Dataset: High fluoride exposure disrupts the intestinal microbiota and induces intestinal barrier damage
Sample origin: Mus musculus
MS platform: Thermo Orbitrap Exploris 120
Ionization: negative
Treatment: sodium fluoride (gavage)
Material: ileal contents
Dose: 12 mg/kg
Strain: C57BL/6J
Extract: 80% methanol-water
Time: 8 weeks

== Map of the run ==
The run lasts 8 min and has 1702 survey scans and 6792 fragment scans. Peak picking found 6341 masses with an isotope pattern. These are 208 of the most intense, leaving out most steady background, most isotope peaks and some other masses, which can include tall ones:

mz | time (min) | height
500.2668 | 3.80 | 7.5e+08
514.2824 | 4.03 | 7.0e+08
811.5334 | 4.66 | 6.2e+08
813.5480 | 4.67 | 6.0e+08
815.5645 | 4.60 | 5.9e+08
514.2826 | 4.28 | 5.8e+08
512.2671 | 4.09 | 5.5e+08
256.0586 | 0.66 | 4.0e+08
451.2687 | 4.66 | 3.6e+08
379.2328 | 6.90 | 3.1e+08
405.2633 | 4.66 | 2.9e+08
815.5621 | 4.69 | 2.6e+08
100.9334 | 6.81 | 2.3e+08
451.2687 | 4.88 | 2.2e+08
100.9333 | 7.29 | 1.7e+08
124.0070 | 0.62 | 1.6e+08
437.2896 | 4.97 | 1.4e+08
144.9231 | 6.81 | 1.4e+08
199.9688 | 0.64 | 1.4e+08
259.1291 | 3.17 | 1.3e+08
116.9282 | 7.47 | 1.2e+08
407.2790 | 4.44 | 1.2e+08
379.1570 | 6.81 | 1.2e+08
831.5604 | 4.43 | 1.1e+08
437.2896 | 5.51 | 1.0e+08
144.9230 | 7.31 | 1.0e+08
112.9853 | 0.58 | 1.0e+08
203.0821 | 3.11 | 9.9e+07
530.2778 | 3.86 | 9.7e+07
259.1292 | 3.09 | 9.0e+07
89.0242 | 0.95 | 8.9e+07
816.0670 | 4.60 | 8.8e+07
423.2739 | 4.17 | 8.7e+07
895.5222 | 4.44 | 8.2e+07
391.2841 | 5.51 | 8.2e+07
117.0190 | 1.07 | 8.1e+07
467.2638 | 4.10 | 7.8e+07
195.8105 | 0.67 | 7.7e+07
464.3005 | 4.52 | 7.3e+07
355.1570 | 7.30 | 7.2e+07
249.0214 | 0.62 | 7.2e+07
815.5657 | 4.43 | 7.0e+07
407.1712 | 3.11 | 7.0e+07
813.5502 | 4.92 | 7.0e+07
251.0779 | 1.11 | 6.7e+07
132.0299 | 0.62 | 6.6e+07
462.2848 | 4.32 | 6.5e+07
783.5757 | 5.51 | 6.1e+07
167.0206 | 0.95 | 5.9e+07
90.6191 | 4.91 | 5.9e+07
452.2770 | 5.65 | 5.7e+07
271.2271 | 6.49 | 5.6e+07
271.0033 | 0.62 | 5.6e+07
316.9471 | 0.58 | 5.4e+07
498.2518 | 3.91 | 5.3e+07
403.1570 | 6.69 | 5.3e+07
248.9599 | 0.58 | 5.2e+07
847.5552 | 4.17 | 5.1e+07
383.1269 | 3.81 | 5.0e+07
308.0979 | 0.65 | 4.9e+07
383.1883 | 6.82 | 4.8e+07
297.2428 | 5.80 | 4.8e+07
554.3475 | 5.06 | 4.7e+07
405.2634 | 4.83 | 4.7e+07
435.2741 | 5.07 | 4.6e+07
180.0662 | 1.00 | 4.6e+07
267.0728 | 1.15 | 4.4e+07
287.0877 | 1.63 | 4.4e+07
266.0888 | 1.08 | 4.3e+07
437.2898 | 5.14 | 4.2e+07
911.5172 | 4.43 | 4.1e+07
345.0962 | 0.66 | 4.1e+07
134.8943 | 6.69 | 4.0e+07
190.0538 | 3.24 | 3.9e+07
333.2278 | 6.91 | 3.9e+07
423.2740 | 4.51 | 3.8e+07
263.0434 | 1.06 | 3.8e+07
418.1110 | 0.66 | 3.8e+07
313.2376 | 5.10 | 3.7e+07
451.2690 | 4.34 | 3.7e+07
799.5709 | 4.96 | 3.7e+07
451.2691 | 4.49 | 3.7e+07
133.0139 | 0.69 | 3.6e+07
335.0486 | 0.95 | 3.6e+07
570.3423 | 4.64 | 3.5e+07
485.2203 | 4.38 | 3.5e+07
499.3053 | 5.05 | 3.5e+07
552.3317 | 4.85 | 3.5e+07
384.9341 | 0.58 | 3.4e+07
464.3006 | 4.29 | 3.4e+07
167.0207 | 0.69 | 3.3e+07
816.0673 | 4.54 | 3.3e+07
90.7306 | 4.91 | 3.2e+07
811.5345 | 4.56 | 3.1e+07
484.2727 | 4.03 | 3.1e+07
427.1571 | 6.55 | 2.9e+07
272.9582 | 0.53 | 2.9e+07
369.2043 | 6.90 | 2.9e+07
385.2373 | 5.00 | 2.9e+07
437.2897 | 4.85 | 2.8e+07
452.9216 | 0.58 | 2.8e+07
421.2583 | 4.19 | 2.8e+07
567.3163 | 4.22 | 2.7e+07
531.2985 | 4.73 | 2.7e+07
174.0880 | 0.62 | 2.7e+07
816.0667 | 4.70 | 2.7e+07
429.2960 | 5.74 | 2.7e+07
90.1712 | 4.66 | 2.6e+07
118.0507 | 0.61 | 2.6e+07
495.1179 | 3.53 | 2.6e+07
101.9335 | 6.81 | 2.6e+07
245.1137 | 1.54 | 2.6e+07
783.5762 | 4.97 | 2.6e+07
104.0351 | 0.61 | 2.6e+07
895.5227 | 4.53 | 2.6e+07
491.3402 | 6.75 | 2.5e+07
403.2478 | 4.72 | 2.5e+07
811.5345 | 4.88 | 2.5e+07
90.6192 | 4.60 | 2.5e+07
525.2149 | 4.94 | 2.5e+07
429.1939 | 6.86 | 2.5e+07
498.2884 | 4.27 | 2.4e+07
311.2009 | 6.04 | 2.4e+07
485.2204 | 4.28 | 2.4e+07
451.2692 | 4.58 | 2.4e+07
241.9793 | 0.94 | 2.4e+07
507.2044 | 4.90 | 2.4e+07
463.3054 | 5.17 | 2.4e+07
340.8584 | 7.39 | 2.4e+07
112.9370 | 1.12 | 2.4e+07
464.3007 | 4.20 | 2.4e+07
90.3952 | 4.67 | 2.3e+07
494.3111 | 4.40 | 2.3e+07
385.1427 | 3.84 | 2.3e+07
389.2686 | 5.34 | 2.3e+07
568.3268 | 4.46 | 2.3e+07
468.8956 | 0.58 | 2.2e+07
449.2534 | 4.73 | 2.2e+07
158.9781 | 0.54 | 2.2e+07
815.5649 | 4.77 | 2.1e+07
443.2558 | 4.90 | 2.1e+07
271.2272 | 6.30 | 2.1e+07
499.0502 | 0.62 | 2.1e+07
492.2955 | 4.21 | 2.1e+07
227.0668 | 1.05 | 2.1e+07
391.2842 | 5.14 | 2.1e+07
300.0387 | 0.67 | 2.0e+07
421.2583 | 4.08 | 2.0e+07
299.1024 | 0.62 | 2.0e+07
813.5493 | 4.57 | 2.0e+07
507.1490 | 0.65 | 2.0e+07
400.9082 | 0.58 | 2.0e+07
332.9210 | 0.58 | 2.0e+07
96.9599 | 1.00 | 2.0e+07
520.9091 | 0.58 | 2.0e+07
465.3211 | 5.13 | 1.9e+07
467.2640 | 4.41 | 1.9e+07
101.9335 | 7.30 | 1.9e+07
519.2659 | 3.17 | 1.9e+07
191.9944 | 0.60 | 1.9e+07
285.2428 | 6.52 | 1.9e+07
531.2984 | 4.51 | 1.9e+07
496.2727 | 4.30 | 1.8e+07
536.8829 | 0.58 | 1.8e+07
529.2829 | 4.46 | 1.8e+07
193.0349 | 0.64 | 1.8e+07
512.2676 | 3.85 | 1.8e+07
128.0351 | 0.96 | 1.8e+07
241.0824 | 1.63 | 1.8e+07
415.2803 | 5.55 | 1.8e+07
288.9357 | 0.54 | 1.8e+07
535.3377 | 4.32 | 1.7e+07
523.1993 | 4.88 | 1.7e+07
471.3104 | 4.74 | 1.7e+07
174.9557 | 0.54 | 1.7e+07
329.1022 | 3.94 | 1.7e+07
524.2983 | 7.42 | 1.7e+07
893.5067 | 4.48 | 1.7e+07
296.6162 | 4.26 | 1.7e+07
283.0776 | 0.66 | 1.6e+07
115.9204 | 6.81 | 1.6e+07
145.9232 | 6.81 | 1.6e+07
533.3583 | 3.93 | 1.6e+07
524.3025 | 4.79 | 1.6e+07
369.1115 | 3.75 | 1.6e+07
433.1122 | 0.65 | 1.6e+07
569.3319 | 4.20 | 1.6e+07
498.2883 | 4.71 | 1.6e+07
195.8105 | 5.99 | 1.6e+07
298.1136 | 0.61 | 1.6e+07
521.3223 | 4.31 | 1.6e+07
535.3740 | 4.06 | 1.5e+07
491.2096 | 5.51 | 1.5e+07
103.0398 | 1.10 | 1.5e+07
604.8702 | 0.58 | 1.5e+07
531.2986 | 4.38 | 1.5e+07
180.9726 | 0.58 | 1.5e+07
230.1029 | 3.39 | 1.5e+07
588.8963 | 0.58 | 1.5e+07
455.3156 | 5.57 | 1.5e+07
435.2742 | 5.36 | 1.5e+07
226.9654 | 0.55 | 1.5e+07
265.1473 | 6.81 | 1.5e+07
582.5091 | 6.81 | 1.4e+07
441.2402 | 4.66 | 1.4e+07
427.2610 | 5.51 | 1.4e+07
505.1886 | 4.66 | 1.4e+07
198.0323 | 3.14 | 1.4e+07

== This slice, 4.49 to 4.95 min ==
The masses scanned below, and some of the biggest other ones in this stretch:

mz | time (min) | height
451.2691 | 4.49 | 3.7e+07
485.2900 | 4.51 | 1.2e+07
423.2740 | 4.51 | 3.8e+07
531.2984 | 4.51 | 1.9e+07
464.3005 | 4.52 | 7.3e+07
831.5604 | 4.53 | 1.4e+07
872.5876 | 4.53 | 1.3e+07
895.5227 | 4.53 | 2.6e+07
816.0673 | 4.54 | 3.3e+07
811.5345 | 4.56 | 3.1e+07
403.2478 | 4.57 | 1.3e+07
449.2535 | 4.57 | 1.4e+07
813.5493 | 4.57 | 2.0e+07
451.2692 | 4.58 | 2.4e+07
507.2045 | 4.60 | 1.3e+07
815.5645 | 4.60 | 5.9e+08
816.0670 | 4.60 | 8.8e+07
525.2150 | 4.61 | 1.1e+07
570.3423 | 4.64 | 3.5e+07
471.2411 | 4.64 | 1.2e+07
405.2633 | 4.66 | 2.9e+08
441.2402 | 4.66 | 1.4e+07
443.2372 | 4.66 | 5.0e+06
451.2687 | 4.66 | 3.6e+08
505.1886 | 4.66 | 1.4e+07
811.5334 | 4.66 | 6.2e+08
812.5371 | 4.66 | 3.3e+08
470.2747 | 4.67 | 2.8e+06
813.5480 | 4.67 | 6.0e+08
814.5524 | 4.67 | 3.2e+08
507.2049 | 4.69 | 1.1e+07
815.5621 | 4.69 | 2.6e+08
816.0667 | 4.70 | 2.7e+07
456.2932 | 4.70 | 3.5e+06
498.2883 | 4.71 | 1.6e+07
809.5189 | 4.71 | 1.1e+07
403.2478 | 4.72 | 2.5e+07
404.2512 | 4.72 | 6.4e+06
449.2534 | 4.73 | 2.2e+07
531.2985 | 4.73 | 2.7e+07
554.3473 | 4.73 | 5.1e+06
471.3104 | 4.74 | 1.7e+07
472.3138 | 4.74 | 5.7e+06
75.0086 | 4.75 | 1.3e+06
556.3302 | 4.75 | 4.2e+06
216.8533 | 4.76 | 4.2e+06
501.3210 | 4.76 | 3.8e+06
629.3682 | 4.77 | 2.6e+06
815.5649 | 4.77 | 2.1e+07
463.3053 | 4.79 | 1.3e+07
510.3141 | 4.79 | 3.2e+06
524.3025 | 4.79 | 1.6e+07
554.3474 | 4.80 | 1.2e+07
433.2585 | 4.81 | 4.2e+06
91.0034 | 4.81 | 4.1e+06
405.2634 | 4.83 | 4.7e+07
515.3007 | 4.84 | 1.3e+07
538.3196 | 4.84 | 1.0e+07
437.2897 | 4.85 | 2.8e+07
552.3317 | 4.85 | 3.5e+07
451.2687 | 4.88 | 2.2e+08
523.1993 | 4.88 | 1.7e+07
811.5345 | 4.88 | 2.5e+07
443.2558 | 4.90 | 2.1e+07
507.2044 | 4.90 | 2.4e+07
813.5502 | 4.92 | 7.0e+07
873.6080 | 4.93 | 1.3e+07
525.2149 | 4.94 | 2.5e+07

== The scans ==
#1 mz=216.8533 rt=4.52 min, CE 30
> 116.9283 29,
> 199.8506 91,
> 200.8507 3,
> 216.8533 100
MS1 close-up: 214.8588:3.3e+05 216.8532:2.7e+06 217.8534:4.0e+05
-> Reads as inorganic or metal-containing ion.

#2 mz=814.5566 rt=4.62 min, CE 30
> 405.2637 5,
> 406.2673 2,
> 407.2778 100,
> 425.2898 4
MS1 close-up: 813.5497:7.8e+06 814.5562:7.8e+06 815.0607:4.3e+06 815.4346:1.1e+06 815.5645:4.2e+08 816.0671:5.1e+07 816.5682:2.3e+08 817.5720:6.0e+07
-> Reads as multiply charged ion. Another ion of the same compound would help confirm this.

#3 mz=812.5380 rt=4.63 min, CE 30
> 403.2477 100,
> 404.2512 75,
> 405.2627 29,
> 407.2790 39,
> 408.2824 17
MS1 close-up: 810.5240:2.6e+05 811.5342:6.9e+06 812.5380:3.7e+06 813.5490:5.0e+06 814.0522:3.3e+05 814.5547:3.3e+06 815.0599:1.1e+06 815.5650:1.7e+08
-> Ion formula C48H75O10-; adduct and structure open. What was isolated is the M+1 isotope of that ion.

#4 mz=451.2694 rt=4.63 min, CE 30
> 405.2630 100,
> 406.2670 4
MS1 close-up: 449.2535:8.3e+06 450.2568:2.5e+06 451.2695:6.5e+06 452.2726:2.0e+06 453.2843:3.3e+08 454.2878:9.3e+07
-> Ion formula C25H39O7-; adduct and structure open.
Annotated peaks: 405.2630 C24H37O5- loss of CH2O2

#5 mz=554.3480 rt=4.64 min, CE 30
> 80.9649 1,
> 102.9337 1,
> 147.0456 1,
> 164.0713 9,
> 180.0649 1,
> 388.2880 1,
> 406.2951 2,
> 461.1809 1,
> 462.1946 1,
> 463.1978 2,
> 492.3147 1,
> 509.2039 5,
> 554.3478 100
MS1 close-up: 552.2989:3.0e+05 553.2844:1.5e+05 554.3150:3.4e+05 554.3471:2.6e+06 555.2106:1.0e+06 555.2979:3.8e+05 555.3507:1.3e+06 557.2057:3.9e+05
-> Ion formula C33H48NO6-; adduct and structure open.
Annotated peaks: 147.0456 C9H7O2-; 164.0713 C9H10NO2-; 406.2951 C24H40NO4-; 554.3478 precursor

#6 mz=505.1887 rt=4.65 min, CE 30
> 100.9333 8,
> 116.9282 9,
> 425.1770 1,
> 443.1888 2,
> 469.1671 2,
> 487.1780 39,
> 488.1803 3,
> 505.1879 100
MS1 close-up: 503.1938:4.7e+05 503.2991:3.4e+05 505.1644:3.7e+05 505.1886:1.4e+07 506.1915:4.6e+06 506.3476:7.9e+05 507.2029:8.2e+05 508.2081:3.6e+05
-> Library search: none. Tentative formulas, best first: C29H30ClN2O4-, score 0.22. Neutral losses: H2O to 487.1780.

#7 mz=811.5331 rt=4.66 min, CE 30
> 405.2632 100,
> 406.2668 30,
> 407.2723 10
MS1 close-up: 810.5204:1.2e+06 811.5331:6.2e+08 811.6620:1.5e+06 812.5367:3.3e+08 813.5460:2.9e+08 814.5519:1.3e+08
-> Best ion formula, uncertain: C48H75O10-.
Annotated peaks: 405.2632 C24H37O5-

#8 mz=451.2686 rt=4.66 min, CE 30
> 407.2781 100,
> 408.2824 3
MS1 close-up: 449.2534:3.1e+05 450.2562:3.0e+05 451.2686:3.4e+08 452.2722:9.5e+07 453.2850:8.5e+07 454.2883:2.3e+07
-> Best ion formula, uncertain: C25H39O7-.

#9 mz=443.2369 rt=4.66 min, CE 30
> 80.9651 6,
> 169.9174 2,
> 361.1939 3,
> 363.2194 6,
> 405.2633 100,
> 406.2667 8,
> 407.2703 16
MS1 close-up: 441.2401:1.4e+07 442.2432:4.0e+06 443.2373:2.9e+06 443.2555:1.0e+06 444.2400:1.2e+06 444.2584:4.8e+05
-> Best ion formula, uncertain: C24H38ClO5-. What was isolated is the M+2 isotope of that ion.

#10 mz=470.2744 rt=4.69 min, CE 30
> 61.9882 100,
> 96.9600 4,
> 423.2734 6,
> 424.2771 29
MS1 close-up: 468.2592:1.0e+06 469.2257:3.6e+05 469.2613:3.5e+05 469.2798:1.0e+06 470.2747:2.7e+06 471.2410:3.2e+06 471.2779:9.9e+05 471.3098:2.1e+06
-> Best ion formula, uncertain: C24H40NO8-. A better scan would help confirm this.

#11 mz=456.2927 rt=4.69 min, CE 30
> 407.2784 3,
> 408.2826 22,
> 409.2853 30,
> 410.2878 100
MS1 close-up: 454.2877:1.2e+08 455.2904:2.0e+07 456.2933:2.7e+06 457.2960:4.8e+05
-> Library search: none. Tentative formulas, best first: C28H42NO2S-, score 0.10. Neutral losses: CH2O2 to 410.2878.

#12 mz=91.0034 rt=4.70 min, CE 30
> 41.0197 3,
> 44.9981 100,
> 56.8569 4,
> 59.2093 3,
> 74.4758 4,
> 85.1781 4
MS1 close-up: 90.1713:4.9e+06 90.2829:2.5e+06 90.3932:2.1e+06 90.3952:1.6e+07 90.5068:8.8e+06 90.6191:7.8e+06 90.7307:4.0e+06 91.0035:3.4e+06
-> Ion formula C2H3O4-; adduct and structure open. A better scan would help confirm this. The spectrum may be mixed.
Annotated peaks: 44.9981 CHO2- loss of CH2O2

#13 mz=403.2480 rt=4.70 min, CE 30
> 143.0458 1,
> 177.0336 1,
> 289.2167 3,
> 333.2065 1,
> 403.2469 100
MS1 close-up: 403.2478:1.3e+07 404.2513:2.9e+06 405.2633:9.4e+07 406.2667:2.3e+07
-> Ion C24H35O5-, likely [M-H]- of C24H36O5; structure open. Likely class: Steroids and steroid derivatives.
Annotated peaks: 289.2167 C19H29O2-; 333.2065 C20H29O4- loss of C4H6O; 403.2469 precursor
Chance of each structure for C24H36O5 [M-H]-: 43% 12alpha-hydroxy-3,7-diketocholanic acid, CC(CCC(=O)O)C1CCC2C3C(=O)CC4CC(=O)CCC4(C)C3CC(O)C12C; 4% CC(CCC(=O)O)C1CCC2C3C(=O)C(O)C4CC(=O)CCC4(C)C3CCC12C; 53% something else

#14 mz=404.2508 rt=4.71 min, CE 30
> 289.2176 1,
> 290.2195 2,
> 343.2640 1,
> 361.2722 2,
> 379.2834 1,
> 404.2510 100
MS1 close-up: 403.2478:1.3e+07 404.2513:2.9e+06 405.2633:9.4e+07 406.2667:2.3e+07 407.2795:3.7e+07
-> Best ion formula, uncertain: C24H35O5-. What was isolated is the M+1 isotope of that ion.

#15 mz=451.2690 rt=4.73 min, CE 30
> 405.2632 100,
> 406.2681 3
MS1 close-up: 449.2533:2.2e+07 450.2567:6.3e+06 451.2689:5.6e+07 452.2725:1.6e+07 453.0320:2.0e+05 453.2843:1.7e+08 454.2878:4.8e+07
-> Ion formula C25H39O7-; adduct and structure open. Likely class: Steroids and steroid derivatives.
Annotated peaks: 405.2632 C24H37O5- loss of CH2O2

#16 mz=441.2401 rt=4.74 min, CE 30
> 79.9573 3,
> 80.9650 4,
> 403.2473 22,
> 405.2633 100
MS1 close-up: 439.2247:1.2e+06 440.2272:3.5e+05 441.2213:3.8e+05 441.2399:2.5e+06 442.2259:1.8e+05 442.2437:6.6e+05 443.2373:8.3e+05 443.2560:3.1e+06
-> Appears at about the same time as scan 4, and together they fit one molecule, C24H38O5, as [M+HCOO]- there and [M+Cl]- here. So this ion is probably C24H38ClO5-.
Annotated peaks: 405.2633 C24H37O5- loss of HCl
Chance of each structure for C24H38O5 [M+Cl]-: 41% 3-Dehydrocholic acid, CC(CCC(=O)O)C1CCC2C3C(O)CC4CC(=O)CCC4(C)C3CC(O)C12C; 59% something else

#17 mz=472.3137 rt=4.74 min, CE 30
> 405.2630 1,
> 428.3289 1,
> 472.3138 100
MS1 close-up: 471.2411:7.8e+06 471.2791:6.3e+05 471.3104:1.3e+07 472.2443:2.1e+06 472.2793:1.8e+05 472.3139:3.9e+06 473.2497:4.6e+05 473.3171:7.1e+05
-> Best ion formula, uncertain: C29H43O5-. What was isolated is the M+1 isotope of that ion.

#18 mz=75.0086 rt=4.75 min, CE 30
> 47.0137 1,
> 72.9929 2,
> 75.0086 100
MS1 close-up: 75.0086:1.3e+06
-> Ion formula C2H3O3-; adduct and structure open. A better scan would help confirm this.

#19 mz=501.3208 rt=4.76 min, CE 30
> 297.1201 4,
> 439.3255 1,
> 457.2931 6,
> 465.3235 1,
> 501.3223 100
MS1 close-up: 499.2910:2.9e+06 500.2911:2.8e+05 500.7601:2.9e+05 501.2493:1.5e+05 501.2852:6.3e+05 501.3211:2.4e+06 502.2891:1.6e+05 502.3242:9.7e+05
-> Best ion formula, uncertain: C30H45O6-.

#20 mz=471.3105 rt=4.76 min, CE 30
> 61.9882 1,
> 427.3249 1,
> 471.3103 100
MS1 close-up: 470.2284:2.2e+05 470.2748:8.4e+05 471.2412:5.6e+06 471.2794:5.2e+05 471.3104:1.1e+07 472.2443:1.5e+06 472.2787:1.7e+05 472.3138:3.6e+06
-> Best ion formula, uncertain: C29H43O5-.

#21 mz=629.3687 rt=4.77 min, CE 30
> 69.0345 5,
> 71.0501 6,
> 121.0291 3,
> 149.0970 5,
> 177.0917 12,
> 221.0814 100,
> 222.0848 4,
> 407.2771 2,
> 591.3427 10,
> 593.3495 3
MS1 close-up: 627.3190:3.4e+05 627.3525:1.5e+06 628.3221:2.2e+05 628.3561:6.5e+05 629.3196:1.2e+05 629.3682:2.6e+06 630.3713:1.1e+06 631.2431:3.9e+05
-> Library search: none. No formula scored well.

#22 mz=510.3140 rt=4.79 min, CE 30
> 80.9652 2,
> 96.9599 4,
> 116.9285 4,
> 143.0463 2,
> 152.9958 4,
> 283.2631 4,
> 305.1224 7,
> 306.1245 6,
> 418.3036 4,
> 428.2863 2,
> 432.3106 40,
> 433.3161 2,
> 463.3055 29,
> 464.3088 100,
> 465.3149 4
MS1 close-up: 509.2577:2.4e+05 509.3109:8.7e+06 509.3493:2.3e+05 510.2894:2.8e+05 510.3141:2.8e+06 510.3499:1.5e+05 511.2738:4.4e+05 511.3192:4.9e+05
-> Ion formula C28H45O8-; adduct and structure open. What was isolated is the M+1 isotope of that ion.

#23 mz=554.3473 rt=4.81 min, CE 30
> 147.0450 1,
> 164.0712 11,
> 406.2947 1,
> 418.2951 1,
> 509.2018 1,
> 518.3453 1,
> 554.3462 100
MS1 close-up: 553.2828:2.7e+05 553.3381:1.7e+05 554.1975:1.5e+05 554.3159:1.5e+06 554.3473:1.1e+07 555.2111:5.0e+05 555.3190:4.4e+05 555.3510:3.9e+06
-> Ion formula C33H48NO6-; adduct and structure open. Likely class: Steroids and steroid derivatives.
Annotated peaks: 147.0450 C9H7O2-; 164.0712 C9H10NO2-; 406.2947 C24H40NO4-; 418.2951 C25H40NO4-; 554.3462 precursor

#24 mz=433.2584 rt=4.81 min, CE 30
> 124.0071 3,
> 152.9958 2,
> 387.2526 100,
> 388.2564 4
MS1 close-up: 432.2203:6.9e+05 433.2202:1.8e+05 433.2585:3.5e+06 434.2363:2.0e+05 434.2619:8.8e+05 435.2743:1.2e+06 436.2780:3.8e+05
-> Best ion formula, uncertain: C25H37O6-.
Annotated peaks: 387.2526 C24H35O4- loss of CH2O2

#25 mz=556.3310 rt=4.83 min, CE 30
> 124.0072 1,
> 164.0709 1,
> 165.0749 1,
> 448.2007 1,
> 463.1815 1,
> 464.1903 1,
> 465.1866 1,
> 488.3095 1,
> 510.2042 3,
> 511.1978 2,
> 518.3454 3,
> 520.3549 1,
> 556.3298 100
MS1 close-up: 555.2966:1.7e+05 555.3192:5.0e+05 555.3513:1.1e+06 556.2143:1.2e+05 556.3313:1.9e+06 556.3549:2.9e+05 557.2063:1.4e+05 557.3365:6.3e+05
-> Best ion formula, uncertain: C29H50NO7S-. Another ion of the same compound would help confirm this.

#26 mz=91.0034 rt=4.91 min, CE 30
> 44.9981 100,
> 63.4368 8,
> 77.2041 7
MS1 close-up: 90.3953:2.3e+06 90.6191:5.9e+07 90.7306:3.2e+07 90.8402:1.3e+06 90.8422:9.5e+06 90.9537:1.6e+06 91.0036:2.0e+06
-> Ion formula C2H3O4-; adduct and structure open. A better scan would help confirm this. The spectrum may be mixed.
Annotated peaks: 44.9981 CHO2- loss of CH2O2

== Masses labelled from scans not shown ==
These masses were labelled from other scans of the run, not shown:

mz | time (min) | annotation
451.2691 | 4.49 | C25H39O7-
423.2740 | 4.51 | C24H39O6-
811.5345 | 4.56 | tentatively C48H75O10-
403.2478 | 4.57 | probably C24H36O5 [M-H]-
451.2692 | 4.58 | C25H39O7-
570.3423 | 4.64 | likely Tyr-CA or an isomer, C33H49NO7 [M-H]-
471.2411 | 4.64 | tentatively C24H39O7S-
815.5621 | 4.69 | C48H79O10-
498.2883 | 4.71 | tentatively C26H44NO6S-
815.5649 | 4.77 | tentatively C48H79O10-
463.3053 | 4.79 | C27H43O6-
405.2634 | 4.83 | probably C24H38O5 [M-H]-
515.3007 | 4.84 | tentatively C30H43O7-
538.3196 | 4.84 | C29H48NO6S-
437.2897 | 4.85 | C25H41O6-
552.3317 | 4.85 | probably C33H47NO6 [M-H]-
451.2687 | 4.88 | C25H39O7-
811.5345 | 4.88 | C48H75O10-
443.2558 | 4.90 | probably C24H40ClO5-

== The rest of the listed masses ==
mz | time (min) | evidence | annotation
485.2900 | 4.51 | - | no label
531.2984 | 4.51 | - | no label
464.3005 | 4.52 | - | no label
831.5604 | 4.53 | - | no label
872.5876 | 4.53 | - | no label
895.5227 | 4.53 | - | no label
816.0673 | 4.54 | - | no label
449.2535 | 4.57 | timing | probably [M+HCOO]- of the molecule that gives 403.2478 (C24H36O5)
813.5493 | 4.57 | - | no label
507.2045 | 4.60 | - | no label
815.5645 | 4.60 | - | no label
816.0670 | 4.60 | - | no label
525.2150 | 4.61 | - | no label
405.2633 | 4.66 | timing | probably [M-H]- of the molecule that gives 451.2687 (C24H38O5)
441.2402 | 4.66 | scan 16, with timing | probably [M+Cl]- of the molecule that gives 451.2687 (C24H38O5)
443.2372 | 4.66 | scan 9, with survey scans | probably an isotope peak of 441.2402
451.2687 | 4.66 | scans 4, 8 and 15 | C25H39O7-, which with 405.2633 and 441.2402 fits [M+HCOO]- of C24H38O5
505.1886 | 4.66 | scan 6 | no label
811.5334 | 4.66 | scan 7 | tentatively C48H75O10-
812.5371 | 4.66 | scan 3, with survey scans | probably an isotope peak of 811.5334
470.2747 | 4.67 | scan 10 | tentatively C24H40NO8-
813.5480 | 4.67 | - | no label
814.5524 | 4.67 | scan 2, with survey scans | probably an isotope peak of 813.5480
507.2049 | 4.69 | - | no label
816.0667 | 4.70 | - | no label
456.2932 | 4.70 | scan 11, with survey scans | probably an isotope peak of 453.2843
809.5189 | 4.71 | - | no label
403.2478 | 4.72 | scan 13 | probably C24H36O5 [M-H]-
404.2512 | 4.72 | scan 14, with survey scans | probably an isotope peak of 403.2478
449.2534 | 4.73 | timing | probably [M+HCOO]- of the molecule that gives 403.2478 (C24H36O5)
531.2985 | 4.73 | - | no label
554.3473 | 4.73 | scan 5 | C33H48NO6-
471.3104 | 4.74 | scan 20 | tentatively C29H43O5-
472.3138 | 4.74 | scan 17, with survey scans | probably an isotope peak of 471.3104
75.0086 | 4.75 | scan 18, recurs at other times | probably C2H3O3- (perhaps background, or a peak's tail)
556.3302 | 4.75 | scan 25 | tentatively C29H50NO7S-
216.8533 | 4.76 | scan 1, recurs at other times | probably an inorganic or metal-containing ion (perhaps background, or a peak's tail)
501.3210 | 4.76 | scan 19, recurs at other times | tentatively C30H45O6- (perhaps background, or a peak's tail)
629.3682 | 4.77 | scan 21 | no label
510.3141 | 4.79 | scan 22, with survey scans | probably an isotope peak of 509.3109
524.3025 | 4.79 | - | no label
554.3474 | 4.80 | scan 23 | C33H48NO6-
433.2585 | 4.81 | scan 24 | tentatively C25H37O6-
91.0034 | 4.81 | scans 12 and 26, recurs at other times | probably C2H3O4- (the spectrum may be mixed) (perhaps background, or a peak's tail)
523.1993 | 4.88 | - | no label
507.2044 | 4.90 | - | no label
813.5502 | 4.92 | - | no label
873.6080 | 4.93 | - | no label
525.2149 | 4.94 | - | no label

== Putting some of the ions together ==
- At 4.57 min, 2 masses probably come from one molecule, C24H36O5: 403.2478 [M-H]- and 449.2535 [M+HCOO]-.
- At 4.66 min, 3 masses probably come from one molecule, C24H38O5: 451.2687 [M+HCOO]-, 405.2633 [M-H]- and 441.2402 [M+Cl]-.
- At 4.72 min, 2 masses probably come from one molecule, C24H36O5: 403.2478 [M-H]- and 449.2534 [M+HCOO]-.